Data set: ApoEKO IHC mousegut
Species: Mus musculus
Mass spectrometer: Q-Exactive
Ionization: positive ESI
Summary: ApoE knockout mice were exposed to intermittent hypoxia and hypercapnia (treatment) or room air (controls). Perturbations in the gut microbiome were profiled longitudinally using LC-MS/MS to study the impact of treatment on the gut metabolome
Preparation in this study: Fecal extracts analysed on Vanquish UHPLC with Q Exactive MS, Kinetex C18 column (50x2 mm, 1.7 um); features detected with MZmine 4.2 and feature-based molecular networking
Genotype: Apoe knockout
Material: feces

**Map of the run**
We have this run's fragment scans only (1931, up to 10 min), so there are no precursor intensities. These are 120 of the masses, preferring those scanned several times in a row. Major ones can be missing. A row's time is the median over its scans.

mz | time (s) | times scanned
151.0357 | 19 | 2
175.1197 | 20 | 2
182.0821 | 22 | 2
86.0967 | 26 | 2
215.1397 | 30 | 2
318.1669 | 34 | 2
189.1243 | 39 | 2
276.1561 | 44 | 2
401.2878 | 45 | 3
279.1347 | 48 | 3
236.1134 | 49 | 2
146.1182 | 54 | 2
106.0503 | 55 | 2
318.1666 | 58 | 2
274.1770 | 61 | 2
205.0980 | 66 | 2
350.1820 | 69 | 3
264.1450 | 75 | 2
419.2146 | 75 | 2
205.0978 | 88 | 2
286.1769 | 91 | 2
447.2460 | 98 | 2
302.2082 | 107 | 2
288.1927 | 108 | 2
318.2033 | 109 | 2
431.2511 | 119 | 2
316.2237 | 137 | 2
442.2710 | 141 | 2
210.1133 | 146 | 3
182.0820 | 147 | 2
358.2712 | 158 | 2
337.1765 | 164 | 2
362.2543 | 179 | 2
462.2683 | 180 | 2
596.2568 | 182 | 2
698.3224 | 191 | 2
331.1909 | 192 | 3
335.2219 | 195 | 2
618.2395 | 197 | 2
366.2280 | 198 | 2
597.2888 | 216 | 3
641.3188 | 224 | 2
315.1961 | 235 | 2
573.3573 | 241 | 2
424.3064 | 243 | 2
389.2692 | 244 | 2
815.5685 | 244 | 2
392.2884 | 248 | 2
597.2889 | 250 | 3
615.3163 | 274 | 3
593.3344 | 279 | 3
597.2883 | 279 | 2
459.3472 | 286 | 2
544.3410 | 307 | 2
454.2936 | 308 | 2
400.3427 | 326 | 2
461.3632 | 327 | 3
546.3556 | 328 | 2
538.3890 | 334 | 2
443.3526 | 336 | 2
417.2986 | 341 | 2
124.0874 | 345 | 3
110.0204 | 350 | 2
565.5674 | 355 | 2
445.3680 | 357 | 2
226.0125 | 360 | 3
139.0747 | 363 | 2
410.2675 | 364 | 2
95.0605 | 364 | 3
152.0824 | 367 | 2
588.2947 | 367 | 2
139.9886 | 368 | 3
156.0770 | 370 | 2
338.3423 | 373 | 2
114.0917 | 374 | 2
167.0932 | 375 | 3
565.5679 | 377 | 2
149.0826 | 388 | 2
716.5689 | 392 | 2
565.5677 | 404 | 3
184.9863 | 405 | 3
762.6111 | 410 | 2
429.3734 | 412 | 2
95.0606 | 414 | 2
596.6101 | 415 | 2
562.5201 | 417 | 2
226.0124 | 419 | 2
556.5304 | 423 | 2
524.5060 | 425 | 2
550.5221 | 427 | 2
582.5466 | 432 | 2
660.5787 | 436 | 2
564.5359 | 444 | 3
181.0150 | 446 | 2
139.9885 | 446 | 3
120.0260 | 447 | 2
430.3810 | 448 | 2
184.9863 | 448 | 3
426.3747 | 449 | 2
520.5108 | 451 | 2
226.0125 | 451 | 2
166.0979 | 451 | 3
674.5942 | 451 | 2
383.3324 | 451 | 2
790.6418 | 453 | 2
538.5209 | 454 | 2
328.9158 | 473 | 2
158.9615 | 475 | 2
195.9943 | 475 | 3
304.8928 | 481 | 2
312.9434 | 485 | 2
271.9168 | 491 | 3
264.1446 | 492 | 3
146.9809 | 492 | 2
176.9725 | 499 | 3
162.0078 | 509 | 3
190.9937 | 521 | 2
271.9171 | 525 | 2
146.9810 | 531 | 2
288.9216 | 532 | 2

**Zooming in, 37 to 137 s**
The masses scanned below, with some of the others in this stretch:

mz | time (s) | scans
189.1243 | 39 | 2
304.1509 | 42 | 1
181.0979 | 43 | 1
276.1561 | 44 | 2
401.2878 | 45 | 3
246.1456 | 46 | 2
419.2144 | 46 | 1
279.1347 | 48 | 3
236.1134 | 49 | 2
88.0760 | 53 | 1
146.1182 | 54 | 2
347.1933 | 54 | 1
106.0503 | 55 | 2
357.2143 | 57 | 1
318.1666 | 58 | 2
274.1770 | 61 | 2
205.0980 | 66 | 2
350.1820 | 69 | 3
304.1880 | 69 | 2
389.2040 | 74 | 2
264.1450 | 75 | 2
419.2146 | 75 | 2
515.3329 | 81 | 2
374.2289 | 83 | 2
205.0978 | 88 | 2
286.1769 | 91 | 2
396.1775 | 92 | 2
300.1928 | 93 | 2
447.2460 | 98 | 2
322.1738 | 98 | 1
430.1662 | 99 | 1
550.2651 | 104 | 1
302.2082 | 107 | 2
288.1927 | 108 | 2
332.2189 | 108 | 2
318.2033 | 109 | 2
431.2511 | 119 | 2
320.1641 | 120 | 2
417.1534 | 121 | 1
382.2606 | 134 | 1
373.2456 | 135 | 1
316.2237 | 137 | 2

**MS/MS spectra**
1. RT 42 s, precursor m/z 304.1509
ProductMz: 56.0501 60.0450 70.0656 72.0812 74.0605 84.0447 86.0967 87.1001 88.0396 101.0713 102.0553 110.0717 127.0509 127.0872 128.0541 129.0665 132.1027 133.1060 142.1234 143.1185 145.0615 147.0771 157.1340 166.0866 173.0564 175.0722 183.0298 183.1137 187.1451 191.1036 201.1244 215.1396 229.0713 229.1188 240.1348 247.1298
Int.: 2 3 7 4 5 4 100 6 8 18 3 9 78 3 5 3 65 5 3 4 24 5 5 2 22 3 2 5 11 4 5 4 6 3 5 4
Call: Ion C12H22N3O6+, likely [M+H]+ of C12H21N3O6; structure open. Estimated probability 0.98.
Ranked candidates for C12H21N3O6 [M+H]+:
0.11 Gly-Asp-Leu, CC(C)CC(NC(=O)C(CC(=O)O)NC(=O)CN)C(=O)O
0.11 Gly-Asp-Ile, CCC(C)C(NC(=O)C(CC(=O)O)NC(=O)CN)C(=O)O
0.78 none of these

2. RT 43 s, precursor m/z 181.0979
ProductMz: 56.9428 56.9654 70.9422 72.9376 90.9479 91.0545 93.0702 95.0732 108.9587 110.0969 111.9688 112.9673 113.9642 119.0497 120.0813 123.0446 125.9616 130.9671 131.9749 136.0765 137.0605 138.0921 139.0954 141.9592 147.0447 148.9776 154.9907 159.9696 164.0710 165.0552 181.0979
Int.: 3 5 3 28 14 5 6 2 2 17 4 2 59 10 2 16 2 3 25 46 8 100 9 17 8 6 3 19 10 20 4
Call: Assigned ions: 138.0921 C8H12NO+, 136.0765 C8H10NO+, 123.0446 C7H7O2+, 110.0969 C7H12N+. The ion is C9H13N2O2+. Estimated probability 0.92.

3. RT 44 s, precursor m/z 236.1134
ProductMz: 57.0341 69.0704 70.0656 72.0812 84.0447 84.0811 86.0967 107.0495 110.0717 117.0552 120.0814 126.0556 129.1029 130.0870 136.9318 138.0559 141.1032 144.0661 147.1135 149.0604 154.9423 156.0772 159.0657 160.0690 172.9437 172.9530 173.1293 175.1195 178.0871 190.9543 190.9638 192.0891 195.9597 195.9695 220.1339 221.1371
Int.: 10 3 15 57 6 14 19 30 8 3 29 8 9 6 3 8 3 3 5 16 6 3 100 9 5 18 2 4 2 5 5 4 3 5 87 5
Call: The ion is C9H18NO6+. Estimated probability 1.00.

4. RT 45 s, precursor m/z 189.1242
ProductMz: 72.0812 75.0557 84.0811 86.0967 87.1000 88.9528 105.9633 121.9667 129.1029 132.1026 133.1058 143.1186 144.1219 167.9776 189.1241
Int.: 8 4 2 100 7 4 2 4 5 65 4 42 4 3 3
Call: Ion C8H17N2O3+, likely [M+H]+ of C8H16N2O3; structure open. Estimated probability 0.95.
Ranked candidates for C8H16N2O3 [M+H]+:
0.15 Gly-Ile, CCC(C)C(NC(=O)CN)C(=O)O
0.12 Gly-Leu, CC(C)CC(NC(=O)CN)C(=O)O
0.73 none of these

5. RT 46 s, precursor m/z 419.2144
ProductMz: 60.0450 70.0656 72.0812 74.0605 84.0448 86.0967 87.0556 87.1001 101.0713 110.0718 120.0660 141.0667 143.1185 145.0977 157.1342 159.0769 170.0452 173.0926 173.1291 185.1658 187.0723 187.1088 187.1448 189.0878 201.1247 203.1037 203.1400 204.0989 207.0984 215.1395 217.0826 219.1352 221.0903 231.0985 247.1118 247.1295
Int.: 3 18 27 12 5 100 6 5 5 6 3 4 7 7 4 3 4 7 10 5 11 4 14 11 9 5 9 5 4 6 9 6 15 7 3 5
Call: Ion C17H31N4O8+, likely [M+H]+ of C17H30N4O8; structure open. Estimated probability 0.95.

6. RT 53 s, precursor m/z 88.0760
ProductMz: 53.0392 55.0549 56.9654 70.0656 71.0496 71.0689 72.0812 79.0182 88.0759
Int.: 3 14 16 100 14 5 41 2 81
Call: Assigned ions: 71.0496 C4H7O+, 70.0656 C4H8N+. Ion C4H10NO+, likely [M+H]+ of C4H9NO; structure open. Estimated probability 0.92.
Ranked candidates for C4H9NO [M+H]+:
0.42 Isobutyramide, CC(C)C(N)=O
0.05 3-aminobutan-2-one, CC(=O)C(C)N
0.53 none of these

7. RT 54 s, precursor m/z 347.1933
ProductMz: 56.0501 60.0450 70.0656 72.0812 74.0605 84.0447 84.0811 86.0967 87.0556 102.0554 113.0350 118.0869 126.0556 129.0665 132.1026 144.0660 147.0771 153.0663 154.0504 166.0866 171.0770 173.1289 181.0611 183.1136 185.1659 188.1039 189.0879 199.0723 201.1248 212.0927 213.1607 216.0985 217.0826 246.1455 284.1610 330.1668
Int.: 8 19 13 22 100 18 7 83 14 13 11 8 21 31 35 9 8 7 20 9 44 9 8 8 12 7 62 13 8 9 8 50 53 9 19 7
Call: Ion C14H27N4O6+, likely [M+H]+ of C14H26N4O6; structure open. Estimated probability 0.84.

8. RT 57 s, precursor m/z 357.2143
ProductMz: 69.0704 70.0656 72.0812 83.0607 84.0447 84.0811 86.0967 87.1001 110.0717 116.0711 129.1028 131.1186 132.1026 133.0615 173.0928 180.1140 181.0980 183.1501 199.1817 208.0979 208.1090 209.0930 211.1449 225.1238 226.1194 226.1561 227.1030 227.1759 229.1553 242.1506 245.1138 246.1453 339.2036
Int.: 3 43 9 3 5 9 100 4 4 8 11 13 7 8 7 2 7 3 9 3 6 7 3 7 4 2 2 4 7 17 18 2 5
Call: Ion C16H29N4O5+, likely [M+H]+ of C16H28N4O5; structure open. Estimated probability 0.98.

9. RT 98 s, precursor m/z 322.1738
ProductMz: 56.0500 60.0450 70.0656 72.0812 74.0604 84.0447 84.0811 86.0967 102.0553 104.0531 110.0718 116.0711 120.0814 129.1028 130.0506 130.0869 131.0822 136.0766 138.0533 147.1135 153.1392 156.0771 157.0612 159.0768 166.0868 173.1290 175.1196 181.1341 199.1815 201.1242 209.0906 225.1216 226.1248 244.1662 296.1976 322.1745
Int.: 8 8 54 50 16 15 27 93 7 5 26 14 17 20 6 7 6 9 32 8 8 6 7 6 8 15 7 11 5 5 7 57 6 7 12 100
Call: Assigned ions: 225.1216 C9H18N2NaO3+, 86.0967 C5H12N+, 70.0656 C4H8N+. Ion C14H25N3NaO4+, likely [M+Na]+ of C14H25N3O4; structure open. Estimated probability 0.90.
Ranked candidates for C14H25N3O4 [M+Na]+:
0.16 Leu-Ala-Pro, CC(C)CC(N)C(=O)NC(C)C(=O)N1CCCC1C(=O)O
0.15 Ile-Ala-Pro, CCC(C)C(N)C(=O)NC(C)C(=O)N1CCCC1C(=O)O
0.69 none of these

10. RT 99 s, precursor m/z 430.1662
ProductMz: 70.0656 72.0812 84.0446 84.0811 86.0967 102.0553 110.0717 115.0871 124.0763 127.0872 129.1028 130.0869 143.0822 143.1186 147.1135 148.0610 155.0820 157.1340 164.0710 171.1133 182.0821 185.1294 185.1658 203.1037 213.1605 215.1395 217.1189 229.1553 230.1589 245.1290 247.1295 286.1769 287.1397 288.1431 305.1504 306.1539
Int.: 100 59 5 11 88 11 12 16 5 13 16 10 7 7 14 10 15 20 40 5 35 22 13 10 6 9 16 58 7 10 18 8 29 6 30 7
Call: Small ions: 157.1340 C8H17N2O+, 129.1028 C6H13N2O+, 86.0967 C5H12N+, 72.0812 C4H10N+, 70.0656 C4H8N+. Formula candidates: C18H28N3O7S+ 0.12.

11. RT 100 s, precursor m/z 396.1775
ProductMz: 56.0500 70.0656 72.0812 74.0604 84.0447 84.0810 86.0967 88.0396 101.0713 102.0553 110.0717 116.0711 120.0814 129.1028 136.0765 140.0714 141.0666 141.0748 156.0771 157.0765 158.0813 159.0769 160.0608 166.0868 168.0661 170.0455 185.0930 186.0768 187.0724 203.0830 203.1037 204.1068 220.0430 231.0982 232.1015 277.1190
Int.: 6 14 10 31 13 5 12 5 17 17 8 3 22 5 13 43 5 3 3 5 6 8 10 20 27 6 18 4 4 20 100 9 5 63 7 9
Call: [M+H]+ of C18H25N3O7; a weak lead is Thr-Glu-Phe, CC(O)C(N)C(=O)NC(CCC(=O)O)C(=O)NC(Cc1ccccc1)C(=O)O or something close to it. Estimated probability 0.67. Class: Carboxylic acids and derivatives.

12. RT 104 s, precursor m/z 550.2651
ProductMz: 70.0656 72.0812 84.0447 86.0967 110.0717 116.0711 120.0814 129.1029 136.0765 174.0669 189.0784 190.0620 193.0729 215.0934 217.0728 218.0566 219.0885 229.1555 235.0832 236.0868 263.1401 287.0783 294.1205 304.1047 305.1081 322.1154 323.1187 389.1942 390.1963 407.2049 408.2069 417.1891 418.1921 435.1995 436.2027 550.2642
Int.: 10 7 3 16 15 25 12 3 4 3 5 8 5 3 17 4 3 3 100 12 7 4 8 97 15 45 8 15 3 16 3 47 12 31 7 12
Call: Ion C24H36N7O8+, likely [M+H]+ of C24H35N7O8; structure open. A better scan would help confirm this. Estimated probability 0.72.

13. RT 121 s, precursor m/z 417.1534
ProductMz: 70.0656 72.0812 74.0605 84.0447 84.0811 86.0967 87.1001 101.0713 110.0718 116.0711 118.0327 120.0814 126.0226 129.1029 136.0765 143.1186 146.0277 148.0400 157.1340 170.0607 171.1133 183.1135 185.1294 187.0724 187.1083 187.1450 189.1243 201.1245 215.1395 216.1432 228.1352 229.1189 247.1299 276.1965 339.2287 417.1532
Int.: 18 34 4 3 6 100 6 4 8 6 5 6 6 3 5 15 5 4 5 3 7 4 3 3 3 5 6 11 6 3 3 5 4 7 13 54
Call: Small ions: 143.1186 C7H15N2O+, 110.0718 C5H8N3+, 86.0967 C5H12N+, 72.0812 C4H10N+, 70.0656 C4H8N+.

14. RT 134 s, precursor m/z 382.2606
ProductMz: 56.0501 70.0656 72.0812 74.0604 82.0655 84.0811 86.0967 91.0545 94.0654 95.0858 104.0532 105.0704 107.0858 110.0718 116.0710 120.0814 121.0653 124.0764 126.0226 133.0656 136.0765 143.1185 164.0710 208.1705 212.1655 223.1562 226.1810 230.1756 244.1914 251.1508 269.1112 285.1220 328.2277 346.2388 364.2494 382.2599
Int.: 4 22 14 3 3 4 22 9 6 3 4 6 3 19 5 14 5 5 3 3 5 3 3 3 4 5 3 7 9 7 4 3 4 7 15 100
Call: Losses from the precursor: H2O to 364.2494, 2 H2O to 346.2388. Ion C21H36NO5+, likely [M+H]+ of C21H35NO5; structure open. A better scan would help confirm this. Estimated probability 0.74.

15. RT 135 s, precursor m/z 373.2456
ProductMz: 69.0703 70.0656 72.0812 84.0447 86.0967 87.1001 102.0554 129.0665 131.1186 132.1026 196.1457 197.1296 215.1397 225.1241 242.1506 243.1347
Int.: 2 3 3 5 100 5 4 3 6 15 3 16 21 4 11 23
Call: [M+H]+ of C17H32N4O5; a weak lead is Gln-Leu-Ile, CCC(C)C(NC(=O)C(CC(C)C)NC(=O)C(N)CCC(N)=O)C(=O)O or something close to it. Estimated probability 0.51.

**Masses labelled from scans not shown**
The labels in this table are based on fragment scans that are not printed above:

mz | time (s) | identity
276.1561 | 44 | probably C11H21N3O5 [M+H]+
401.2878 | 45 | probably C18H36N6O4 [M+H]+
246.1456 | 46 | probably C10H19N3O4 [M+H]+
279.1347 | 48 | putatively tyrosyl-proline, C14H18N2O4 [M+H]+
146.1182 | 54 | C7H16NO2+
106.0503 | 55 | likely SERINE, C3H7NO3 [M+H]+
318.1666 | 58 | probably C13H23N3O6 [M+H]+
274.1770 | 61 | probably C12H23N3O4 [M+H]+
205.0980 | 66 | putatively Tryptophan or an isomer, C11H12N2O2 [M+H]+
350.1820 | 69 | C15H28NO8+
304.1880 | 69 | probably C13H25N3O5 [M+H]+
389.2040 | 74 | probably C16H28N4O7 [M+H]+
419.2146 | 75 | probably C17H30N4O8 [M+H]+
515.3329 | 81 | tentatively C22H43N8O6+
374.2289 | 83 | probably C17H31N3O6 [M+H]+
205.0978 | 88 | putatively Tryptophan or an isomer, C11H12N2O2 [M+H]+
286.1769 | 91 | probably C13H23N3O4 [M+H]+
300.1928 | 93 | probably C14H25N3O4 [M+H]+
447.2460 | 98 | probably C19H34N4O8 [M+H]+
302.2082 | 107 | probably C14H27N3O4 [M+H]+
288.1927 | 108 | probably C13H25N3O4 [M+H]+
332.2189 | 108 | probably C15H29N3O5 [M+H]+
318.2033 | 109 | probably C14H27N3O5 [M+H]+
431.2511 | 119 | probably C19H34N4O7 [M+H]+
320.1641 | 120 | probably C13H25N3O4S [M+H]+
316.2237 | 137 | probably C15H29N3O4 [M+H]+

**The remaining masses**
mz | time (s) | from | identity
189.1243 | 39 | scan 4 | probably C8H16N2O3 [M+H]+
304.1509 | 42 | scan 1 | probably C12H21N3O6 [M+H]+
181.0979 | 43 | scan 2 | C9H13N2O2+
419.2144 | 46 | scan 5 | probably C17H30N4O8 [M+H]+
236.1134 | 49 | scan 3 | C9H18NO6+
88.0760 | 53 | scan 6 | probably C4H9NO [M+H]+
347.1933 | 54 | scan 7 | probably C14H26N4O6 [M+H]+
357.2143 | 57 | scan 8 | probably C16H28N4O5 [M+H]+
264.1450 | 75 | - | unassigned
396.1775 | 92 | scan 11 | tentatively Thr-Glu-Phe or an isomer, C18H25N3O7 [M+H]+
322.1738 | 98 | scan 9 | probably C14H25N3O4 [M+Na]+
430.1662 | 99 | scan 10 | unassigned
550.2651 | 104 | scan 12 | probably C24H35N7O8 [M+H]+
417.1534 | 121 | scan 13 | unassigned
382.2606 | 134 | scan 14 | probably C21H35NO5 [M+H]+
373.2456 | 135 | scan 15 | tentatively Gln-Leu-Ile or an isomer, C17H32N4O5 [M+H]+